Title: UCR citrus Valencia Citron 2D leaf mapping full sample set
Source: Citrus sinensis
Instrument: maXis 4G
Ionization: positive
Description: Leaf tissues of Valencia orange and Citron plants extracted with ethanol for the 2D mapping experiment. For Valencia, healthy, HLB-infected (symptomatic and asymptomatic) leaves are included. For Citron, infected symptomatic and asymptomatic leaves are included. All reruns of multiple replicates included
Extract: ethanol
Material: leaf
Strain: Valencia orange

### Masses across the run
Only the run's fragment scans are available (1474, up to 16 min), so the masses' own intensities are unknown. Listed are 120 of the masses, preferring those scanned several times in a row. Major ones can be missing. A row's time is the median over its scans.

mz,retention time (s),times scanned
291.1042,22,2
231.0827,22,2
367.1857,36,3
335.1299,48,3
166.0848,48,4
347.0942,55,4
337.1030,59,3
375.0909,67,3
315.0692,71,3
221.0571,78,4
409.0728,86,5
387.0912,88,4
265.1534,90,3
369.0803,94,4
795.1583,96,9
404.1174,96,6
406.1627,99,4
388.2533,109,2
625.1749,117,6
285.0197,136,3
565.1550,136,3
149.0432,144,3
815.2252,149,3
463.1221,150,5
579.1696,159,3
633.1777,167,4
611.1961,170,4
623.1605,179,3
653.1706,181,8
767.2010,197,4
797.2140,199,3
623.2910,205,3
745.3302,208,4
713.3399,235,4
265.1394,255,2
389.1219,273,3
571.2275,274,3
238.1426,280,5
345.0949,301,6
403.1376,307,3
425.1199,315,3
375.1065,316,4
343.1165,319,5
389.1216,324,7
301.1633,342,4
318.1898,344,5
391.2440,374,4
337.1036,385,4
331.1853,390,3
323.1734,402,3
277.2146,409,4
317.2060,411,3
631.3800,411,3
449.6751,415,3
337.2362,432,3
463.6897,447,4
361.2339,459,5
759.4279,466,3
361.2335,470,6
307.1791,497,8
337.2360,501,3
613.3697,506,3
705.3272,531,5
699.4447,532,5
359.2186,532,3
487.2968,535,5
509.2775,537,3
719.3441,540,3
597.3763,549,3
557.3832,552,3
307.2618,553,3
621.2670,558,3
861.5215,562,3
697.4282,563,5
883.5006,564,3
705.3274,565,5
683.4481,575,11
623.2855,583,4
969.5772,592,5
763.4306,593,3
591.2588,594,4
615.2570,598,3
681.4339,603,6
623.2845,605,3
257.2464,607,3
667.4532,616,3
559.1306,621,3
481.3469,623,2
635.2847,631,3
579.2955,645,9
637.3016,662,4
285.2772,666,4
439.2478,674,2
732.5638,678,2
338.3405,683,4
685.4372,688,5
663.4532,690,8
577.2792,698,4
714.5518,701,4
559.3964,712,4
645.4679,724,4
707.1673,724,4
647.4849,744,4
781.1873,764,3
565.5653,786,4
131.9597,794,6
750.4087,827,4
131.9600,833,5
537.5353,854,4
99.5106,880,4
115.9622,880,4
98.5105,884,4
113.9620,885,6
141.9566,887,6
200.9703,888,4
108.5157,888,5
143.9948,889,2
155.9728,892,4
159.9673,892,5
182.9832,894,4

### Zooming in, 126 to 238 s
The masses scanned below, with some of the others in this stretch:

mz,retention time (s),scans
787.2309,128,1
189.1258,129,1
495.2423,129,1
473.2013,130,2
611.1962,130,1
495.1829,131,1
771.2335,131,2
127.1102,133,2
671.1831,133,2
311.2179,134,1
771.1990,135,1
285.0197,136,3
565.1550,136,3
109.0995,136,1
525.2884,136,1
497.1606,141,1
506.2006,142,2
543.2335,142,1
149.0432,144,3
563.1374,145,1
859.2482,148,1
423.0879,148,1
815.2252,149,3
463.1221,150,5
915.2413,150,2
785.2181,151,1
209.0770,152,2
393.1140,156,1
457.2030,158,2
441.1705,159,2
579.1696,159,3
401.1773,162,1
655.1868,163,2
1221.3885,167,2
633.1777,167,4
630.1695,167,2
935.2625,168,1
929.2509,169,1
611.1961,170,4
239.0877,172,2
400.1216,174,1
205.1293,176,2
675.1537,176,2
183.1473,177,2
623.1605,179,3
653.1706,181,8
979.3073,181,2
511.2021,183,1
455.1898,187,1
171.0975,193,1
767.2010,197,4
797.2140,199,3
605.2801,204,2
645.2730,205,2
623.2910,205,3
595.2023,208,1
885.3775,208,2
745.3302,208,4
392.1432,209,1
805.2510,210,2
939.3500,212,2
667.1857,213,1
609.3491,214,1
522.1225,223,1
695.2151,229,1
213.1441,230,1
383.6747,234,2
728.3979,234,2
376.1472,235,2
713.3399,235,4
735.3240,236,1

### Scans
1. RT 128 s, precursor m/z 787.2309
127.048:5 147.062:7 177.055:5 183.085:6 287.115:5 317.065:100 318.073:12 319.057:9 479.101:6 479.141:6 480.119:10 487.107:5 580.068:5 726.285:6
C34H43O21+; most likely C34H42O21 as [M+H]+. No structure assigned. Class: Flavonoids.
Peaks: 177.055 C10H9O3+; 183.085 C6H15O6+; 317.065 C16H13O7+; 319.057 C19H11O5+; 479.101 C18H23O15+; 479.141 C19H27O14+; 487.107 C20H23O14+
Structure candidates for C34H42O21 [M+H]+, most likely first: COc1cc(-c2oc3cc(O)cc(O)c3c(=O)c2OC2OC(COC3OC(C)C(O)C(OC4OC(CO)C(O)C(O)C4O)C3O)C(O)C(O)C2O)ccc1O (9%); COc1ccc(-c2oc3cc(OC4OC(CO)C(O)C(O)C4O)cc(O)c3c(=O)c2OC2OC(COC3OC(C)C(O)C(O)C3O)C(O)C(O)C2O)cc1O (6%); COc1cc(-c2oc3cc(OC4OC(COC5OC(C)C(O)C(O)C5O)C(O)C(O)C4O)cc(O)c3c(=O)c2OC2OC(CO)C(O)C(O)C2O)ccc1O (4%); none of these (81%)

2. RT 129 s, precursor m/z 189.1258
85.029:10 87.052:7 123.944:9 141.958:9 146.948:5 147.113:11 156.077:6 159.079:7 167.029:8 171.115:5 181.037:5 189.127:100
Best ion formula, uncertain: C13H17O+. This scan alone may not settle the call.

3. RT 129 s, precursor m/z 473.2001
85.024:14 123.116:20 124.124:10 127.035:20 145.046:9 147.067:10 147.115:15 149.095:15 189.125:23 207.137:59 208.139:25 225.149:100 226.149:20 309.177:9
Best ion formula, uncertain: C22H33O11+. This scan alone may not settle the call.
Peaks: 123.116 C9H15+; 149.095 C10H13O+; 207.137 C13H19O2+; 225.149 C13H21O3+

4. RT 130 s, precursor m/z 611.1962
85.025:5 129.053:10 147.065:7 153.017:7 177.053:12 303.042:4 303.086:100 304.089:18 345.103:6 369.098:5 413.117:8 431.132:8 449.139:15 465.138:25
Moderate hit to Hesperidin, COc1ccc(C2CC(=O)c3c(O)cc(OC4OC(COC5OC(C)C(O)C(O)C5O)C(O)C(O)C4O)cc3O2)cc1O; C28H34O15 as [M+H]+. The formula is firmer than the structure. Alternative with the same formula: Neohesperidin (COc1ccc(C2CC(=O)c3c(O)cc(OC4OC(CO)C(O)C(O)C4OC4OC(C)C(O)C(O)C4O)cc3O2)cc1O). Belongs to Flavonoids.
Peaks: 129.053 C6H9O3+; 147.065 C6H11O4+; 153.017 C7H5O4+; 303.086 C16H15O6+; 369.098 C20H17O7+; 431.132 C22H23O9+; 449.139 C22H25O10+; 465.138 C22H25O11+

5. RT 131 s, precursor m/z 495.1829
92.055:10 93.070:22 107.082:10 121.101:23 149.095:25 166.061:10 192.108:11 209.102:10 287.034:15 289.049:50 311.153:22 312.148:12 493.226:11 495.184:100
Best ion formula, uncertain: C22H32NaO11+. This ion alone may not settle the call.

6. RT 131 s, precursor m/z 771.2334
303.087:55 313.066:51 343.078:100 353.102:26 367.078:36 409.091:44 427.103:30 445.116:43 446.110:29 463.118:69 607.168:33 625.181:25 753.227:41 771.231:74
[M+H]+ of C34H42O20; a weak lead is 7-O-[alpha-rhamnosyl-(1->2)-glucosyl]isoscoparin, COc1cc(-c2cc(=O)c3c(O)c(C4OC(CO)C(O)C(O)C4O)c(OC4OC(CO)C(O)C(O)C4OC4OC(C)C(O)C(O)C4O)cc3o2)ccc1O or something close to it. Class: Flavonoids.
Peaks: 303.087 C16H15O6+; 343.078 C18H15O7+; 353.102 C20H17O6+; 367.078 C20H15O7+; 409.091 C22H17O8+; 427.103 C22H19O9+; 445.116 C15H25O15+; 753.227 C34H41O19+ loss of H2O; 771.231 C34H43O20+ precursor

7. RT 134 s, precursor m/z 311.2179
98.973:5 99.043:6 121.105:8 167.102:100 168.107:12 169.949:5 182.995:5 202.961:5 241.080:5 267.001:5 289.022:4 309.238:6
Best ion formula, uncertain: C16H32NaO4+. This scan alone may not settle the call. Some main peaks are unassigned, so the spectrum may be mixed.

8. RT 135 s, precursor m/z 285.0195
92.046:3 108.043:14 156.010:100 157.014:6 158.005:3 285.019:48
C10H9ClN4O2S, seen as [M+H]+; assigned to Sulfachloropyridazine, Nc1ccc(S(=O)(=O)Nc2ccc(Cl)nn2)cc1. Class: Benzene and substituted derivatives.
Peaks: 156.010 C6H6NO2S+ from *S(=O)(=O)c1ccc(N)cc1; 285.019 C10H10ClN4O2S+ precursor
Structure candidates for C10H9ClN4O2S [M+H]+, most likely first: Sulfachloropyridazine, Nc1ccc(S(=O)(=O)Nc2ccc(Cl)nn2)cc1 (91%); Sulfaclozine, Nc1ccc(S(=O)(=O)Nc2cncc(Cl)n2)cc1 (4%); none of these (5%)

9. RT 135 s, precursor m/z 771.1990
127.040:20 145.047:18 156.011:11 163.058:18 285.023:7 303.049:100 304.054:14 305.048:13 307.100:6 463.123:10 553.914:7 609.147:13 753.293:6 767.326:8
C33H39O21+; most likely C33H38O21 as [M+H]+. No structure assigned.
Peaks: 127.040 C6H7O3+; 285.023 C11H9O9+; 303.049 C15H11O7+; 305.048 C11H13O10+; 307.100 C12H19O9+; 463.123 C22H23O11+

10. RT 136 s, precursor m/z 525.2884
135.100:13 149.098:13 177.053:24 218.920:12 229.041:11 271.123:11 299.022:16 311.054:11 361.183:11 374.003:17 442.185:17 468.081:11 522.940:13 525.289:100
Best ion formula, uncertain: C22H46NaO12+. This ion alone may not settle the call.

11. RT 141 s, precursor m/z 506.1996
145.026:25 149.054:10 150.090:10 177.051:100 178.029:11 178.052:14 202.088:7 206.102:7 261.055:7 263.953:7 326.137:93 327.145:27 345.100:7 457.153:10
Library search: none. No formula scored well. Precursor loses C6H12O6 to 326.137.

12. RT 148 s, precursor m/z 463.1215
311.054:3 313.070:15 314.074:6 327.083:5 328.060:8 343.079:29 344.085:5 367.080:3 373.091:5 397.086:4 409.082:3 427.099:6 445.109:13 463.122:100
Composition C22H23O11+; not identified further. Class: Flavonoids. May be an in-source fragment.
Peaks: 311.054 C17H11O6+; 313.070 C17H13O6+; 327.083 C18H15O6+; 343.079 C18H15O7+; 367.080 C20H15O7+; 373.091 C19H17O8+ loss of C3H6O3; 427.099 C22H19O9+ loss of 2 H2O; 445.109 C22H21O10+ loss of H2O; 463.122 C22H23O11+ precursor

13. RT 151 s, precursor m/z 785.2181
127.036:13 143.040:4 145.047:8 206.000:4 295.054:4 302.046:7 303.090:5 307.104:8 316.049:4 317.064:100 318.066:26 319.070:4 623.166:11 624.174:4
C34H41O21+; most likely C34H40O21 as [M+H]+. No structure assigned.
Peaks: 303.090 C9H19O11+; 317.064 C16H13O7+

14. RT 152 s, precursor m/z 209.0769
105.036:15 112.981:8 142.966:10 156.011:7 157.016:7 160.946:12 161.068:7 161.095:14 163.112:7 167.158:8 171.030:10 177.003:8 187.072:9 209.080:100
Best ion formula, uncertain: C9H14NaO4+. This ion alone may not settle the call.

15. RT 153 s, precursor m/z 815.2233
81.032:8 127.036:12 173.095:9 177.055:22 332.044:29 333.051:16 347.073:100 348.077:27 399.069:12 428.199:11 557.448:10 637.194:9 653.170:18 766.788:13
C35H43O22+; most likely C35H42O22 as [M+H]+. No structure assigned.
Peaks: 81.032 C5H5O+; 173.095 C12H13O+; 177.055 C10H9O3+; 347.073 C17H15O8+; 399.069 C20H15O9+; 653.170 C29H33O17+

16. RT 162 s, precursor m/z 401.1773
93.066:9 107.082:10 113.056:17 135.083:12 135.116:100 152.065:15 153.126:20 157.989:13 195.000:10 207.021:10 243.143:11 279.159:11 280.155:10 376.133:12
Best ion formula, uncertain: C19H29O9+. This scan alone may not settle the call.
Peaks: 135.116 C10H15+; 153.126 C10H17O+; 279.159 C16H23O4+

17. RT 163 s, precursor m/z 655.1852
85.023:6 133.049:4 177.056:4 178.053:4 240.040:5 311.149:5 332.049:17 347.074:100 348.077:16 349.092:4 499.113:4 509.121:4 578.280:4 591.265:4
Composition C29H35O17+; not identified further. Class: Flavonoids.
Peaks: 311.149 C16H23O6+; 347.074 C17H15O8+; 349.092 C17H17O8+

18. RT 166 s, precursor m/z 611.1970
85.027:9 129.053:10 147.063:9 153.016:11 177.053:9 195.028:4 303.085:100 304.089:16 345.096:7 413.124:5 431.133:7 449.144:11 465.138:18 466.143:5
Putatively Hesperidin (C28H34O15, [M+H]+): COc1ccc(C2CC(=O)c3c(O)cc(OC4OC(COC5OC(C)C(O)C(O)C5O)C(O)C(O)C4O)cc3O2)cc1O Ambiguous: Neohesperidin (COc1ccc(C2CC(=O)c3c(O)cc(OC4OC(CO)C(O)C(O)C4OC4OC(C)C(O)C(O)C4O)cc3O2)cc1O) fits too. Belongs to Phenylpropanoids and polyketides / Flavonoids.
Peaks: 153.016 C7H5O4+; 177.053 C10H9O3+; 195.028 C9H7O5+; 303.085 C16H15O6+; 345.096 C18H17O7+; 413.124 C22H21O8+; 431.133 C22H23O9+; 449.144 C22H25O10+; 465.138 C22H25O11+

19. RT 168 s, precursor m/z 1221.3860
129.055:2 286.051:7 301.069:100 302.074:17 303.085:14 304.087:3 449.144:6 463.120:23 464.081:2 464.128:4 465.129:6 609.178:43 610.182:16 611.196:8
Elutes with scan 18, and the two masses fit one molecule, C28H34O15, as [M+H]+ there and [2M+H]+ here. So this ion is probably C56H69O30+.
Peaks: 301.069 C16H13O6+; 303.085 C16H15O6+; 449.144 C22H25O10+

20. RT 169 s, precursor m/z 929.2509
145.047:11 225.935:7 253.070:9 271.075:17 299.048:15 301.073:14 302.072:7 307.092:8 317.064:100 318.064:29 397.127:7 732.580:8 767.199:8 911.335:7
Best ion formula, uncertain: C40H49O25+.
Peaks: 253.070 C12H13O6+; 271.075 C19H11O2+; 317.064 C16H13O7+; 397.127 C22H21O7+; 767.199 C34H39O20+

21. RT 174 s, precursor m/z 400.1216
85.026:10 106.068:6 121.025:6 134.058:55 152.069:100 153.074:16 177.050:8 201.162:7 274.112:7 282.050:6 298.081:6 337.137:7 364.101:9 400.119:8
C17H22NO10+; most likely C17H21NO10 as [M+H]+. No structure assigned. This scan alone may not settle the call.
Peaks: 152.069 C8H10NO2+; 364.101 C17H18NO8+ loss of 2 H2O; 400.119 C17H22NO10+ precursor
Structure candidates for C17H21NO10 [M+H]+, most likely first: CNc1ccccc1C(=O)OC1OC(COC(=O)CC(=O)O)C(O)C(O)C1O (in silico) (12%); none of these (88%)

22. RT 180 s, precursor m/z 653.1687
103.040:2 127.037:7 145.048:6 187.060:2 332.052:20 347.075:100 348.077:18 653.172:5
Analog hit: Spinacetin 3-gentiobioside | COc1cc(-c2oc3cc(O)c(OC)c(O)c3c(=O)c2OC2OC(COC3OC(CO)C(O)C(O)C3O)C(O)C(O)C2O)ccc1O | [M+H]+ | delta -18.0106 | -H2O. That gives C29H33O17+. Reads as water lost: an anhydro form, or an in-source dehydration ion of the same compound. The link is tentative.
Peaks: 145.048 C6H9O4+; 347.075 C17H15O8+; 653.172 C29H33O17+ precursor

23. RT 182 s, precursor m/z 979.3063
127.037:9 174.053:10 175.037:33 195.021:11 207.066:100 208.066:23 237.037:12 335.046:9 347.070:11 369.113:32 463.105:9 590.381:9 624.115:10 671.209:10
Best ion formula, uncertain: C45H55O24+.
Peaks: 175.037 C10H7O3+; 207.066 C11H11O4+; 237.037 C11H9O6+; 369.113 C24H17O4+

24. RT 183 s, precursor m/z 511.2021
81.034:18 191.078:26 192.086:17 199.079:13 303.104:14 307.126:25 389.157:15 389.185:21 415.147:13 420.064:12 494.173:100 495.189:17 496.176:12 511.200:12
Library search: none. Tentative formulas, best first: C22H31N4O10+ 0.24; C25H32N2NaO8+ 0.12. Precursor loses NH3 to 494.173.

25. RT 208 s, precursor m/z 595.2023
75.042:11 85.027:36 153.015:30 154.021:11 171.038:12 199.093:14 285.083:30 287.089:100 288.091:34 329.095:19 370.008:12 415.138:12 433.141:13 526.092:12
Composition C28H35O14+; not identified further. Class: Flavonoids.
Peaks: 85.027 C4H5O2+; 285.083 C9H17O10+; 287.089 C16H15O5+; 415.138 C22H23O8+

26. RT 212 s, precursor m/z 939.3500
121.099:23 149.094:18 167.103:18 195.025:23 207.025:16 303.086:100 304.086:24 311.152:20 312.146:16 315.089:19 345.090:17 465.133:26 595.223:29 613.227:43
C44H59O22+; most likely C44H58O22 as [M+H]+. No structure assigned. This scan alone may not settle the call.
Peaks: 149.094 C10H13O+; 303.086 C16H15O6+; 315.089 C10H19O11+; 345.090 C25H13O2+; 465.133 C29H21O6+; 595.223 C25H39O16+

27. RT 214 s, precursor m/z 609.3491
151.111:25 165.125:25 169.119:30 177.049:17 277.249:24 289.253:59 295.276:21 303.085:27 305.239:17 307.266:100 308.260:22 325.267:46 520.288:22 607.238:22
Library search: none. No formula scored well.

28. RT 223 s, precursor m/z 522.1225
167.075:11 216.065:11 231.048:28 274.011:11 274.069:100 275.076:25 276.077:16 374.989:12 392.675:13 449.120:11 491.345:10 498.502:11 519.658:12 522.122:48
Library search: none. Tentative formulas, best first: C18H29NNaO13S+ 0.10; C15H30N3O13P2+ 0.09.

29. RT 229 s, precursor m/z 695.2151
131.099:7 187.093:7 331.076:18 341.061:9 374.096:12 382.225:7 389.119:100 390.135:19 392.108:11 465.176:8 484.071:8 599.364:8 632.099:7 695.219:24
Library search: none. Tentative formulas, best first: C30H40NaO17+ 0.16.

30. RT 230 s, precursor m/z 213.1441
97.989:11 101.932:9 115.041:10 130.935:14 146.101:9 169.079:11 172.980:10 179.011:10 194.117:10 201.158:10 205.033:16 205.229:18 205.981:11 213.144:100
Best ion formula, uncertain: C10H22NaO3+. This ion alone may not settle the call.

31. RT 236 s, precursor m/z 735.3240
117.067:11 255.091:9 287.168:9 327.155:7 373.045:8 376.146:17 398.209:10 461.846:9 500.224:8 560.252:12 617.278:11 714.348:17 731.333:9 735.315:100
Best ion formula, uncertain: C37H44N8NaO7+. This ion alone may not settle the call.

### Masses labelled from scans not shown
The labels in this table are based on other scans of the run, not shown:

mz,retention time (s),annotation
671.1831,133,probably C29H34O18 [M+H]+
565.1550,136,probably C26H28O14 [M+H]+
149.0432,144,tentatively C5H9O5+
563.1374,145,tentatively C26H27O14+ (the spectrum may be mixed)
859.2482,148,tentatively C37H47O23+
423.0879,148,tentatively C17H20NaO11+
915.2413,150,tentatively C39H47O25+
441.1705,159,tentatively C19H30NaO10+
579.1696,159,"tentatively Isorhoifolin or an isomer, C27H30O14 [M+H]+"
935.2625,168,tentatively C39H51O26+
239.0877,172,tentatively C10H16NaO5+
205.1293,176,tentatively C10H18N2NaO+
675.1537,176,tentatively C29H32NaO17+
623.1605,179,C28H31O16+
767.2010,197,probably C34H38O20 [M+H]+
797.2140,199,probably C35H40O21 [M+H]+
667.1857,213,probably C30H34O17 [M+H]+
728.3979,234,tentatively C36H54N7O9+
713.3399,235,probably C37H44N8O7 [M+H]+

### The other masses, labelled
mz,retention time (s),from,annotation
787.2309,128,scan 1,probably C34H42O21 [M+H]+
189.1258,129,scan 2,tentatively C13H17O+
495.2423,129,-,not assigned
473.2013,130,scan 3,tentatively C22H33O11+
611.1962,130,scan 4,"tentatively Hesperidin or an isomer, C28H34O15 [M+H]+"
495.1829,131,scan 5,tentatively C22H32NaO11+
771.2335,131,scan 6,"tentatively 7-O-[alpha-rhamnosyl-(1->2)-glucosyl]isoscoparin or an isomer, C34H42O20 [M+H]+"
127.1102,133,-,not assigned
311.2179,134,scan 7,tentatively C16H32NaO4+ (the spectrum may be mixed)
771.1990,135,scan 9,probably C33H38O21 [M+H]+
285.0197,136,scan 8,"Sulfachloropyridazine, C10H9ClN4O2S [M+H]+, often an added standard"
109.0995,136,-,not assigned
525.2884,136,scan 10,tentatively C22H46NaO12+
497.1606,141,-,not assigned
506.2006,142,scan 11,not assigned
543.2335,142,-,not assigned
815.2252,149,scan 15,probably C35H42O22 [M+H]+
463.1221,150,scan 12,C22H23O11+
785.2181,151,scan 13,probably C34H40O21 [M+H]+
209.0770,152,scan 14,tentatively C9H14NaO4+
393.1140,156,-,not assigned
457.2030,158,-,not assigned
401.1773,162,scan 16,tentatively C19H29O9+
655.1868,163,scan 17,C29H35O17+
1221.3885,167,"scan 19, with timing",probably [2M+H]+ of the molecule that gives 611.1961 (putatively Hesperidin or an isomer)
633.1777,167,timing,probably [M+Na]+ of the molecule that gives 611.1961 (putatively Hesperidin or an isomer)
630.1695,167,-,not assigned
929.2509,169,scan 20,tentatively C40H49O25+
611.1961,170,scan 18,"putatively Hesperidin or an isomer, C28H34O15 [M+H]+"
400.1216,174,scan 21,probably C17H21NO10 [M+H]+
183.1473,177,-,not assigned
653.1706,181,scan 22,C29H33O17+
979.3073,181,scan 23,tentatively C45H55O24+
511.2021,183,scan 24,not assigned
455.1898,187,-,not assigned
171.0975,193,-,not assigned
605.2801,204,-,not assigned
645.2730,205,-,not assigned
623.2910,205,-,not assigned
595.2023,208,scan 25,C28H35O14+
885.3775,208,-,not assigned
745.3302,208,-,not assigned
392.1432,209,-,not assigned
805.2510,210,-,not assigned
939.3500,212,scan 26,probably C44H58O22 [M+H]+
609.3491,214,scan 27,not assigned
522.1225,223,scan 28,not assigned
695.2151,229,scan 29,not assigned
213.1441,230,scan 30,tentatively C10H22NaO3+
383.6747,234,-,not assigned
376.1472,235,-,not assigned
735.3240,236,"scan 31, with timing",probably [M+Na]+ of the molecule that gives 713.3399 (C37H44N8O7)

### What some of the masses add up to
- At 170 s, 3 masses probably come from one molecule, putatively Hesperidin or an isomer (C28H34O15): 611.1961 [M+H]+, 633.1777 [M+Na]+ and 1221.3885 [2M+H]+.
- At 235 s, 2 masses probably come from one molecule, C37H44N8O7: 713.3399 [M+H]+ and 735.3240 [M+Na]+.